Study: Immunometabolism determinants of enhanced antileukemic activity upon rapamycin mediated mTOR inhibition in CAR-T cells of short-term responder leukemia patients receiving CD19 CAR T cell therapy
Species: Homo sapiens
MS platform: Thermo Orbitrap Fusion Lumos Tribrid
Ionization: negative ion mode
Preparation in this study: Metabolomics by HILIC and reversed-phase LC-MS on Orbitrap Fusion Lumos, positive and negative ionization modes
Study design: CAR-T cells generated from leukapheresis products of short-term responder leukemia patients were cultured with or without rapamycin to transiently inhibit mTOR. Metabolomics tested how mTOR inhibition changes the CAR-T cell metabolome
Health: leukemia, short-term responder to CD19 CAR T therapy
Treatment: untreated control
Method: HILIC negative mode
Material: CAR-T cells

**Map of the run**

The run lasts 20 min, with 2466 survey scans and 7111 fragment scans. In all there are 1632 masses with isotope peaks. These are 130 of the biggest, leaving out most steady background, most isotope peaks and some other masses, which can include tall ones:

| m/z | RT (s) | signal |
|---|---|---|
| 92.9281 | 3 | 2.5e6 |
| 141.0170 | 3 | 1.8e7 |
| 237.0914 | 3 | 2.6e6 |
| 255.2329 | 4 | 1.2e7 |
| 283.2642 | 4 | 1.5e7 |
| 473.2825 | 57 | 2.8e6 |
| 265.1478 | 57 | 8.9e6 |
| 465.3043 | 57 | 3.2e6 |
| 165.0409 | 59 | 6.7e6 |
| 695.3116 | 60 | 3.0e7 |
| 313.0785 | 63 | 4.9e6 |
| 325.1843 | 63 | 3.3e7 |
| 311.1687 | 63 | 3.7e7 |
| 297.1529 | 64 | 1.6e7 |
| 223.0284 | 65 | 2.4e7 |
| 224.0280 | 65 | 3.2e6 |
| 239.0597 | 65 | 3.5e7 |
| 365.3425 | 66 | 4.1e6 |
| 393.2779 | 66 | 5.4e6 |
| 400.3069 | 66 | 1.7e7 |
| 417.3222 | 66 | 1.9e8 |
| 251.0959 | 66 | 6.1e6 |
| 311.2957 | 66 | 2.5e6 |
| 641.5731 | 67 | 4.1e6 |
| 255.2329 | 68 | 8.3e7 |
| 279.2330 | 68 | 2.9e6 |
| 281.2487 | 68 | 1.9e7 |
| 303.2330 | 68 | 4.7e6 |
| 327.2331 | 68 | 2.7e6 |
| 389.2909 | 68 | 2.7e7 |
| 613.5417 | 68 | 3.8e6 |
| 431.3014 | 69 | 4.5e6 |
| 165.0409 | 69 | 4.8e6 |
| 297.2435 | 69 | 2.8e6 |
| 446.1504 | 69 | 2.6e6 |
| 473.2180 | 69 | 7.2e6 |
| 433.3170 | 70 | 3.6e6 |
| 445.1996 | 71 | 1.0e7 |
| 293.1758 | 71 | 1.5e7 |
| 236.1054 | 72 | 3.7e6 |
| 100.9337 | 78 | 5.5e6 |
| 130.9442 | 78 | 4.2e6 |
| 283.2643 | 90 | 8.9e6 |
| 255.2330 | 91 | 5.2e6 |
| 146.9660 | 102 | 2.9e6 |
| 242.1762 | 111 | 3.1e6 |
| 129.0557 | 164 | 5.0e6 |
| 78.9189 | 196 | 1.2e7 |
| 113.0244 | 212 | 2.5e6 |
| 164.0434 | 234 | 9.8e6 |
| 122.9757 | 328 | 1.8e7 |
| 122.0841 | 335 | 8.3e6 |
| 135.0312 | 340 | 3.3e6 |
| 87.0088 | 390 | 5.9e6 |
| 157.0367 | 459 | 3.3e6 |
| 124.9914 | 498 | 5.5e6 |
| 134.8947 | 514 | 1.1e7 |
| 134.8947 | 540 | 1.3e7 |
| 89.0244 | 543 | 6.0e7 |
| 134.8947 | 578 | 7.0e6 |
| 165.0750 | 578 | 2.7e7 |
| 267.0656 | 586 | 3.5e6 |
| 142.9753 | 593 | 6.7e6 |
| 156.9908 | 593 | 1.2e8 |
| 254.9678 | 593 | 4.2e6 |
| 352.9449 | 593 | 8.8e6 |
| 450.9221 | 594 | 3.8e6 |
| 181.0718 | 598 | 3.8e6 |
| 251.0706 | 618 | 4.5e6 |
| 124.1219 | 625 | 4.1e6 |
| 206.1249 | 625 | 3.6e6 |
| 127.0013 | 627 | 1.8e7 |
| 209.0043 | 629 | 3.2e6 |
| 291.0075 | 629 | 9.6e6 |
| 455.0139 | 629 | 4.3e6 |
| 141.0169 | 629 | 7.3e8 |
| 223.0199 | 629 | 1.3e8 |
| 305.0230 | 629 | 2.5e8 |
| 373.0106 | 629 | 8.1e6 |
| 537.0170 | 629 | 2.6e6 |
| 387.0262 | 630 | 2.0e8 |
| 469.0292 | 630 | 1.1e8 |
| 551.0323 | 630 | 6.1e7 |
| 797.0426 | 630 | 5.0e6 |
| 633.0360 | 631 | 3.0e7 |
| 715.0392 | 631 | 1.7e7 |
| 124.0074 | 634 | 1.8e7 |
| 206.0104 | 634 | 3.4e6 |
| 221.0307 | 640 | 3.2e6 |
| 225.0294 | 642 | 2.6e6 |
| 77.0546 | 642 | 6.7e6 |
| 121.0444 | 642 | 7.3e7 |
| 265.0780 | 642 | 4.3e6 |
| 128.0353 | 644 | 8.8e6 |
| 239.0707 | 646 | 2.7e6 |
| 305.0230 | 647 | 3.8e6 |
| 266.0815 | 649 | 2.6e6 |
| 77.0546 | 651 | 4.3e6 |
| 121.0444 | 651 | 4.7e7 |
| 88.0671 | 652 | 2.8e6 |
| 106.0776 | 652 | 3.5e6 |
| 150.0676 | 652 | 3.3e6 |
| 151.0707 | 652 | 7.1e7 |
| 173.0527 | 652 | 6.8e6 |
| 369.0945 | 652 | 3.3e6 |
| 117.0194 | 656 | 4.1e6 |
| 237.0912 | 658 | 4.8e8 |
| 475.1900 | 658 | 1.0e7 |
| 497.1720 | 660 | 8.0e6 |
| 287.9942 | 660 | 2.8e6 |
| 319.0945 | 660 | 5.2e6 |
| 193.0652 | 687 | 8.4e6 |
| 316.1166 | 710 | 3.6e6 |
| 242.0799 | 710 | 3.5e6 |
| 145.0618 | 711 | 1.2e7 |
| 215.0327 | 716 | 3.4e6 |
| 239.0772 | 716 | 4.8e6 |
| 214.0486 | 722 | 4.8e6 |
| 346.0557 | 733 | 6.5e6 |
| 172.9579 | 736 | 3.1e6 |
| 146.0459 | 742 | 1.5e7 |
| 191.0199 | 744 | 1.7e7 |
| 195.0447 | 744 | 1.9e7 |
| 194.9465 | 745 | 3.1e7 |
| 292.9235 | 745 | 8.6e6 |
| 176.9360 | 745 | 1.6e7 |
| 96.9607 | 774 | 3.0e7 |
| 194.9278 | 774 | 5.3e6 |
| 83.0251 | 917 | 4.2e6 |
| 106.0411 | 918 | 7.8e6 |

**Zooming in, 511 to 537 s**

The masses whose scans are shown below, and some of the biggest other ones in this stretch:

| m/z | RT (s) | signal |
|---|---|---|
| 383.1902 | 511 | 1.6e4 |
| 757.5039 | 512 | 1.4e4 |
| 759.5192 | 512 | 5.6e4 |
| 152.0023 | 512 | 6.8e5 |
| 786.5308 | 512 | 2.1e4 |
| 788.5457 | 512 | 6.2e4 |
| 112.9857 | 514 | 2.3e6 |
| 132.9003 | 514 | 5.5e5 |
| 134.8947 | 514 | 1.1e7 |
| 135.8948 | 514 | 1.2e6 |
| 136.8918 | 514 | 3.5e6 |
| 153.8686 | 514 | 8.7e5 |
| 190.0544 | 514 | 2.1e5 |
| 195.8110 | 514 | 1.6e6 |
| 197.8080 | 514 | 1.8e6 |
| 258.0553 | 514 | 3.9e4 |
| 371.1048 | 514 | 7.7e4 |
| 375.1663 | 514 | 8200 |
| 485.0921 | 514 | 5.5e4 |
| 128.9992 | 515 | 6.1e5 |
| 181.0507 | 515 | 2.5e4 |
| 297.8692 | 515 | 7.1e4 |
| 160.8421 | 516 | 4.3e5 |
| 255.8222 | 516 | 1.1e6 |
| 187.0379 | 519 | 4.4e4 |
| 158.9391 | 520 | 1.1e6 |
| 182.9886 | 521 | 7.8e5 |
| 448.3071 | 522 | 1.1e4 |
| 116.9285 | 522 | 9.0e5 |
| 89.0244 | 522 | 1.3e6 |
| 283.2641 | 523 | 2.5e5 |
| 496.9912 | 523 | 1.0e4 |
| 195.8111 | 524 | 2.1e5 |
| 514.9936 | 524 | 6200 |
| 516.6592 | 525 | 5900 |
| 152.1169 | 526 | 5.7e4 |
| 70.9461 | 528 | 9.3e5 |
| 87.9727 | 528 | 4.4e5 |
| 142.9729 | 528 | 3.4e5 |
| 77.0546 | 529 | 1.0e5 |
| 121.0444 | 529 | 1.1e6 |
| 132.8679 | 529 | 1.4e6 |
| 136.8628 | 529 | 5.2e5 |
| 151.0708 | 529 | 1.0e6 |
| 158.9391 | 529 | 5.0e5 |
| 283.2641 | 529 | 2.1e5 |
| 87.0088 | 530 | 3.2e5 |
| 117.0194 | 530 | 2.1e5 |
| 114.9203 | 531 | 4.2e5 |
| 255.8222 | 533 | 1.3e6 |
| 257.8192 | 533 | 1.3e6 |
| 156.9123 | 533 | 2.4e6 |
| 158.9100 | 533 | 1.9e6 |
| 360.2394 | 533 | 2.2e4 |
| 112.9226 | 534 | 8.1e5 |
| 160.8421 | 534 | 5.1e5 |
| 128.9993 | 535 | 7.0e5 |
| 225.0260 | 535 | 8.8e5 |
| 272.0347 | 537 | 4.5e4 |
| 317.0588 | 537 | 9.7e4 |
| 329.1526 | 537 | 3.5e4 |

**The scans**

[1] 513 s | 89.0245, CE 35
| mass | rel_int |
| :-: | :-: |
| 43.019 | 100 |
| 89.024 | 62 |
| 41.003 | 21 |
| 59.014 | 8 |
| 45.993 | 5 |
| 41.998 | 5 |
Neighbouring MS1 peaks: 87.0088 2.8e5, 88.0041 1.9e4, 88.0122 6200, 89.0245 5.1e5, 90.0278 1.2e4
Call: The ion is C3H5O3-.
Peak assignments: 89.024 C3H5O3- precursor; 59.014 C2H3O2- (loss of CH2O); 43.019 C2H3O- (loss of CH2O2); 41.003 C2HO- (loss of CH4O2)

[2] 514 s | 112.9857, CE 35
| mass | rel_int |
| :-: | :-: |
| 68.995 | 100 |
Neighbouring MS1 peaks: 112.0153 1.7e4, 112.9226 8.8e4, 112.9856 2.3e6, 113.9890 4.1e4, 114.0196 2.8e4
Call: The ion is C2F3O2-. May be an in-source fragment.
Peak assignments: 68.995 CF3- (loss of CO2)

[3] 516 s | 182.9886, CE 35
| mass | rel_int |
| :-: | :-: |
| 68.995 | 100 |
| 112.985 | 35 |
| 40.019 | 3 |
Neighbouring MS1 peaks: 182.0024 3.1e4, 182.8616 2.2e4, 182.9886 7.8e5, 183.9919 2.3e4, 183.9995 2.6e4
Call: The ion is C3HF6O2-. Likely class: Organooxygen compounds.
Peak assignments: 112.985 C2F3O2- (loss of CHF3); 68.995 CF3-

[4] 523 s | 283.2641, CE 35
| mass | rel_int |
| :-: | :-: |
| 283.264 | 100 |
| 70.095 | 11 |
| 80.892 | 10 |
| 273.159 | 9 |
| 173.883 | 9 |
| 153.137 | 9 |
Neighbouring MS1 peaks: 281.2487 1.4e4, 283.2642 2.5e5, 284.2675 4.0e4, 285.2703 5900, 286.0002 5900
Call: Tentative composition C18H35O2-.

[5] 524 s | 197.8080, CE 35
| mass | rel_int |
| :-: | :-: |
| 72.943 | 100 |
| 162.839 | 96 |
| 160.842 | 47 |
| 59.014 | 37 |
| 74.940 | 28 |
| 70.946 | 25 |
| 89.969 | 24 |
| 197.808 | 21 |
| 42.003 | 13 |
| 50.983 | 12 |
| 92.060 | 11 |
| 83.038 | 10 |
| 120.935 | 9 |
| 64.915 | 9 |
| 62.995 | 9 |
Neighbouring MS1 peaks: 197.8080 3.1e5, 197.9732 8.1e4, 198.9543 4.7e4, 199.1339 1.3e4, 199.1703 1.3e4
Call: Likely inorganic or metal-containing ion.

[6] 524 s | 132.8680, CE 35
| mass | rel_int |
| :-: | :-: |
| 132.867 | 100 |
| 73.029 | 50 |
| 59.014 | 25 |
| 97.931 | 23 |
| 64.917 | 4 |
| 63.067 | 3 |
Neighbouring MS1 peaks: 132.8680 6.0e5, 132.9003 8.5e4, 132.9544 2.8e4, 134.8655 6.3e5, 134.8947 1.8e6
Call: Not annotated.

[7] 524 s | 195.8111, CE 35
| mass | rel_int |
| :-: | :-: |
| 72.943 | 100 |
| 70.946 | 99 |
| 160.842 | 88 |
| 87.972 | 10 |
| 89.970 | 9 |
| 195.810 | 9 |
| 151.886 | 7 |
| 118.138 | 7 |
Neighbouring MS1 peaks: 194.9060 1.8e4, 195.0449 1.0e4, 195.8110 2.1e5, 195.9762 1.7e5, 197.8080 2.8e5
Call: Likely inorganic or metal-containing ion.

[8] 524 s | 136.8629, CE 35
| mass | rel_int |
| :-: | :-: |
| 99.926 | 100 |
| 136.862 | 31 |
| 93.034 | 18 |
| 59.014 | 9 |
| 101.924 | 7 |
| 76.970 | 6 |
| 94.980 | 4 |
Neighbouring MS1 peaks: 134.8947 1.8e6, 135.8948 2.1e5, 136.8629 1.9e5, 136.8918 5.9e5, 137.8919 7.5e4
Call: Likely inorganic or metal-containing ion. The spectrum may be mixed.

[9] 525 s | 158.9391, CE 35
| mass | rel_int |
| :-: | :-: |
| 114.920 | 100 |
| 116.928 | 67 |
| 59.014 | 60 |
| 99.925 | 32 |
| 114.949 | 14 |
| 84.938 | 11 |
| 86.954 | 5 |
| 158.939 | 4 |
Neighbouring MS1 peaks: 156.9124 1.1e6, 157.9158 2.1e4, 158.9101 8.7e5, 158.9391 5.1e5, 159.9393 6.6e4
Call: Likely inorganic or metal-containing ion. The spectrum may be mixed.

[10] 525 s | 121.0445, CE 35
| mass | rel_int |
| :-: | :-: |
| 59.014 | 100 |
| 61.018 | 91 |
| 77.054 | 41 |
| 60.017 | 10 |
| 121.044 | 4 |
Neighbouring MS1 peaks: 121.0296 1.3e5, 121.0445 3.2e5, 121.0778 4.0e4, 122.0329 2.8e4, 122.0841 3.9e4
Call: Precursor loses CO2 to 77.054.

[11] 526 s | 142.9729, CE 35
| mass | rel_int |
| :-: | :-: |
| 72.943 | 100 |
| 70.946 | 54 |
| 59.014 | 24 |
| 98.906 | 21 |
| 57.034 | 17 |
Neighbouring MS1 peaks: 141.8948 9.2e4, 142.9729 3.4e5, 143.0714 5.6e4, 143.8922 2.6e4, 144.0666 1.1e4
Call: Likely inorganic or metal-containing ion. A better scan would help confirm this.

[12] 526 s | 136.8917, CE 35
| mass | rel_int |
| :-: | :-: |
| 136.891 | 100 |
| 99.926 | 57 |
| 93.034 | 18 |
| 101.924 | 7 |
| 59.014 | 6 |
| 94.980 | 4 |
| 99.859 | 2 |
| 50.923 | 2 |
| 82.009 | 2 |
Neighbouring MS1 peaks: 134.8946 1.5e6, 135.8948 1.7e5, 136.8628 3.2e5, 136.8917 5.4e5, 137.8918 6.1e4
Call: Likely inorganic or metal-containing ion. A better scan would help confirm this.

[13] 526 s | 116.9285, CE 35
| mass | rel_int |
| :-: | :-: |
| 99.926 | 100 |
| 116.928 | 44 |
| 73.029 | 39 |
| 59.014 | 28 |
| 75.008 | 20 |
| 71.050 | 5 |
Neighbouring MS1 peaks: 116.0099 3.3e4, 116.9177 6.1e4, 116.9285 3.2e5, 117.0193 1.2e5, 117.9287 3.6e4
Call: Unassigned.

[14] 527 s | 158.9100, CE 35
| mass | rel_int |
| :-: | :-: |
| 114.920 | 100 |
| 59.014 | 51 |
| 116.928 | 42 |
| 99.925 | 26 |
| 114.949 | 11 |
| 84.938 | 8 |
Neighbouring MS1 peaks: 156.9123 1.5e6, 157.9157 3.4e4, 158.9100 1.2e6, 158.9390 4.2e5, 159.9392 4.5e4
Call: Likely inorganic or metal-containing ion.

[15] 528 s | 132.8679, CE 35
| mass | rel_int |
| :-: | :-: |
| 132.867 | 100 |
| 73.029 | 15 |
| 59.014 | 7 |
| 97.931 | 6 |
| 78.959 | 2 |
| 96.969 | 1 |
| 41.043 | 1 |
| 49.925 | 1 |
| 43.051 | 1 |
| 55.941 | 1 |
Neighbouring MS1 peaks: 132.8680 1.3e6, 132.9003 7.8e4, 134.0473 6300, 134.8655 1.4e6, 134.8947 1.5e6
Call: Unknown.

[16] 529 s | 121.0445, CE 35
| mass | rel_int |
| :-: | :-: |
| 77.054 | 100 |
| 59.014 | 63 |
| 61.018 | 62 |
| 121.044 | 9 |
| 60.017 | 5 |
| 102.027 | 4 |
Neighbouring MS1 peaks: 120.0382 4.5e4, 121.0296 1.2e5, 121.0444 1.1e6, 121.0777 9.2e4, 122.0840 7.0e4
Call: Precursor loses CO2 to 77.054.

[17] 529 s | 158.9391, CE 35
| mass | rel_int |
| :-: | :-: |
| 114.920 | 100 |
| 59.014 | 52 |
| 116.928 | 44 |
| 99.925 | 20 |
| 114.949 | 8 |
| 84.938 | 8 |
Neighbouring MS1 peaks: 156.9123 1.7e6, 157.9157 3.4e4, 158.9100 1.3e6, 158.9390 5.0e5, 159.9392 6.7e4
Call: Likely inorganic or metal-containing ion. The spectrum may be mixed.

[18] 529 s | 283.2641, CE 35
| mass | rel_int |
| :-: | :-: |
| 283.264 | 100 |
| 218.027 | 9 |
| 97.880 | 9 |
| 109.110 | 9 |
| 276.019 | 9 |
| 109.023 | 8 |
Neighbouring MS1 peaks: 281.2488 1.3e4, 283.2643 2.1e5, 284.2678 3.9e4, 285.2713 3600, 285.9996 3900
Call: Tentative composition C18H35O2-.

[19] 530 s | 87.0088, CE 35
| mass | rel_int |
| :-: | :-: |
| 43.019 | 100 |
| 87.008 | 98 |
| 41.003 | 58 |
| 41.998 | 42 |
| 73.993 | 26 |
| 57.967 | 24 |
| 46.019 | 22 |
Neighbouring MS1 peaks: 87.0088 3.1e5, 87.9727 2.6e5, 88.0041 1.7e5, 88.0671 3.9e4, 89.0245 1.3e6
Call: The ion is C3H3O3-. A better scan would help confirm this.
Peak assignments: 87.008 C3H3O3- precursor; 43.019 C2H3O- (loss of CO2); 41.003 C2HO- (loss of CH2O2)

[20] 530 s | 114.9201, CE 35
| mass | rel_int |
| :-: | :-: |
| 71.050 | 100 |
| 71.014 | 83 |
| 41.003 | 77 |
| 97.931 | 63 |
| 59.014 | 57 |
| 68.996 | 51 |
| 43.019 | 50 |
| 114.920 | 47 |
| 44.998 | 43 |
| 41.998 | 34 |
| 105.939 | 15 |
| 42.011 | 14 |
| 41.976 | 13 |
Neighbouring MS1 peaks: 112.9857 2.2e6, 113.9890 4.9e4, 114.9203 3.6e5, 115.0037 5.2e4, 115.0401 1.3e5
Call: Unknown.

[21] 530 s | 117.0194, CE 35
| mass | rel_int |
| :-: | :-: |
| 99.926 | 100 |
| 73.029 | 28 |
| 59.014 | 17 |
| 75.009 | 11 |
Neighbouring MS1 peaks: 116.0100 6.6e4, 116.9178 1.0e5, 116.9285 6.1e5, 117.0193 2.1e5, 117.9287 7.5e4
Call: The ion is C4H5O4-. The spectrum may be mixed.

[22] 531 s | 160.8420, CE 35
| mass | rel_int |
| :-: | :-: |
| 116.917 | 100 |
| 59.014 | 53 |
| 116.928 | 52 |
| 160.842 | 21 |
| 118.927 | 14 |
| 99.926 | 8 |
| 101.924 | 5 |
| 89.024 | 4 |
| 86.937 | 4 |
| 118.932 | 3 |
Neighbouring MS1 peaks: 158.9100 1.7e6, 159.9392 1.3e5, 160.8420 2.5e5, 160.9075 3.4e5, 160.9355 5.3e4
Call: Likely inorganic or metal-containing ion. The spectrum may be mixed.

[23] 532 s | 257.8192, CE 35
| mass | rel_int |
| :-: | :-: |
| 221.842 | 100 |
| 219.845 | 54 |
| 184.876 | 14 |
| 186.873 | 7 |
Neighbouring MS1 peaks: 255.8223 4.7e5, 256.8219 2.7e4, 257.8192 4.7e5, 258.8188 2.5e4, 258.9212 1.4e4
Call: Likely inorganic or metal-containing ion.

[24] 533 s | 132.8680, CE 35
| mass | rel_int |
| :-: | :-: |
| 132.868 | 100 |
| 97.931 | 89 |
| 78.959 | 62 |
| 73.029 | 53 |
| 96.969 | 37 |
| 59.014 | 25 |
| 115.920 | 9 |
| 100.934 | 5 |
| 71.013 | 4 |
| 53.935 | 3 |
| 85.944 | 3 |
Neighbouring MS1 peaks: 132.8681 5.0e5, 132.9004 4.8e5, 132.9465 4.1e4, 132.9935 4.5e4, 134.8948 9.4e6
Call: Not annotated. The spectrum may be mixed.

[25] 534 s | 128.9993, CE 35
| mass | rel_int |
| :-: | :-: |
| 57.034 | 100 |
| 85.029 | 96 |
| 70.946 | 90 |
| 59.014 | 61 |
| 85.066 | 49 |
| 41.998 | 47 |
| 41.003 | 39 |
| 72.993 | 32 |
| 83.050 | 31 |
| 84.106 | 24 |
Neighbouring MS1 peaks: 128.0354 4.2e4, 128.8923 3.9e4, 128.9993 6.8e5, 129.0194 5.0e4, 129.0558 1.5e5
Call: Fragments with one fitting formula: 57.034 C3H5O-.

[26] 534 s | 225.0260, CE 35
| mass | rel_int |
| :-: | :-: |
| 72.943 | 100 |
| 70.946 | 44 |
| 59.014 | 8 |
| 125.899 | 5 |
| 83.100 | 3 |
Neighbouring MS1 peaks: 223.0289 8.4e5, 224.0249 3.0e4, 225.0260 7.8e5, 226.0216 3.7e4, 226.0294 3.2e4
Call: Likely inorganic or metal-containing ion.

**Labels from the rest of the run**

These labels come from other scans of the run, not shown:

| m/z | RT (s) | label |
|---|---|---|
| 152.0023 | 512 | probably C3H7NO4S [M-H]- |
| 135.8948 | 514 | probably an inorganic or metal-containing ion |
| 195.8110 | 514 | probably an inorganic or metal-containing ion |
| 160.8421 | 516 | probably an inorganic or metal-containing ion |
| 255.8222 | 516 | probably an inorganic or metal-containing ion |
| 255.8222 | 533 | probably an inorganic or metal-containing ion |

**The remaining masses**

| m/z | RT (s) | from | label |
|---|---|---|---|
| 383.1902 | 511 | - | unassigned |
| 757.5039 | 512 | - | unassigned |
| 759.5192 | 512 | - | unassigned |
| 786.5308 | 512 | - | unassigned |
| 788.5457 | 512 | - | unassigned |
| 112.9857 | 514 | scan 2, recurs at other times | C2F3O2- (perhaps background, or a peak's tail) |
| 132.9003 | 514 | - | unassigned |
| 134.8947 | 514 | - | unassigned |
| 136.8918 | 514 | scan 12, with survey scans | probably an isotope peak of 134.8947 |
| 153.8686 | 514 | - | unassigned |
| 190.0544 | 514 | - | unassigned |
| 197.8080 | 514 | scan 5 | probably an inorganic or metal-containing ion |
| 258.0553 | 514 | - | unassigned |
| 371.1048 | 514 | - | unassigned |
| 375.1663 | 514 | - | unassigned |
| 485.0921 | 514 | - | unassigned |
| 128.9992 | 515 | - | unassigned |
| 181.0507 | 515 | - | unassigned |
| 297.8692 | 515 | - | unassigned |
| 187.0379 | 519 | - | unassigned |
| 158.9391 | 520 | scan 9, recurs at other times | probably an inorganic or metal-containing ion (perhaps background, or a peak's tail) |
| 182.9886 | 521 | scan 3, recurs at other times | C3HF6O2- (perhaps background, or a peak's tail) |
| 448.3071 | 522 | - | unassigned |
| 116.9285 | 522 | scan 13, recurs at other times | unassigned (perhaps background, or a peak's tail) |
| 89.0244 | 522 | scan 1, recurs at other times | C3H5O3- (perhaps background, or a peak's tail) |
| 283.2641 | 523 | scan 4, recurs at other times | tentatively C18H35O2- (perhaps background, or a peak's tail) |
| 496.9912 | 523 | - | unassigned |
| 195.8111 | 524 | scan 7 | probably an inorganic or metal-containing ion |
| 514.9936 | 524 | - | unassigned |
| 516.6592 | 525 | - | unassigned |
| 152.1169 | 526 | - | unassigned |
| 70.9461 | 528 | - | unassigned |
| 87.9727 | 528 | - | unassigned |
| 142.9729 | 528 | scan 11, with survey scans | probably an isotope peak of 140.9759 |
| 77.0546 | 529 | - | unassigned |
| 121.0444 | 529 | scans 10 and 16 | unassigned |
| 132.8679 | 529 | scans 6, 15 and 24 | unassigned |
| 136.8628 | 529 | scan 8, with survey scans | probably an isotope peak of 134.8655 |
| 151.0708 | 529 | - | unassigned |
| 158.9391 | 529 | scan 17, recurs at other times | probably an inorganic or metal-containing ion (perhaps background, or a peak's tail) |
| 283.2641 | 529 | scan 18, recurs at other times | tentatively C18H35O2- (perhaps background, or a peak's tail) |
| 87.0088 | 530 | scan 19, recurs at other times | probably C3H3O3- (perhaps background, or a peak's tail) |
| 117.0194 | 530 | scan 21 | probably C4H5O4- (the spectrum may be mixed) |
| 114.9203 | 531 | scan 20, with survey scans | probably an isotope peak of 112.9226 |
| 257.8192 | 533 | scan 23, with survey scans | probably an isotope peak of 255.8222 |
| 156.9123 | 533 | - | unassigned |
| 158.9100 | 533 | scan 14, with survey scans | probably an isotope peak of 156.9123 |
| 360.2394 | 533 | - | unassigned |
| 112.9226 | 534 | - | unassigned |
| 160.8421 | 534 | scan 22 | probably an inorganic or metal-containing ion |
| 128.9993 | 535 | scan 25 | unassigned |
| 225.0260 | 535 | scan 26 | probably an inorganic or metal-containing ion |
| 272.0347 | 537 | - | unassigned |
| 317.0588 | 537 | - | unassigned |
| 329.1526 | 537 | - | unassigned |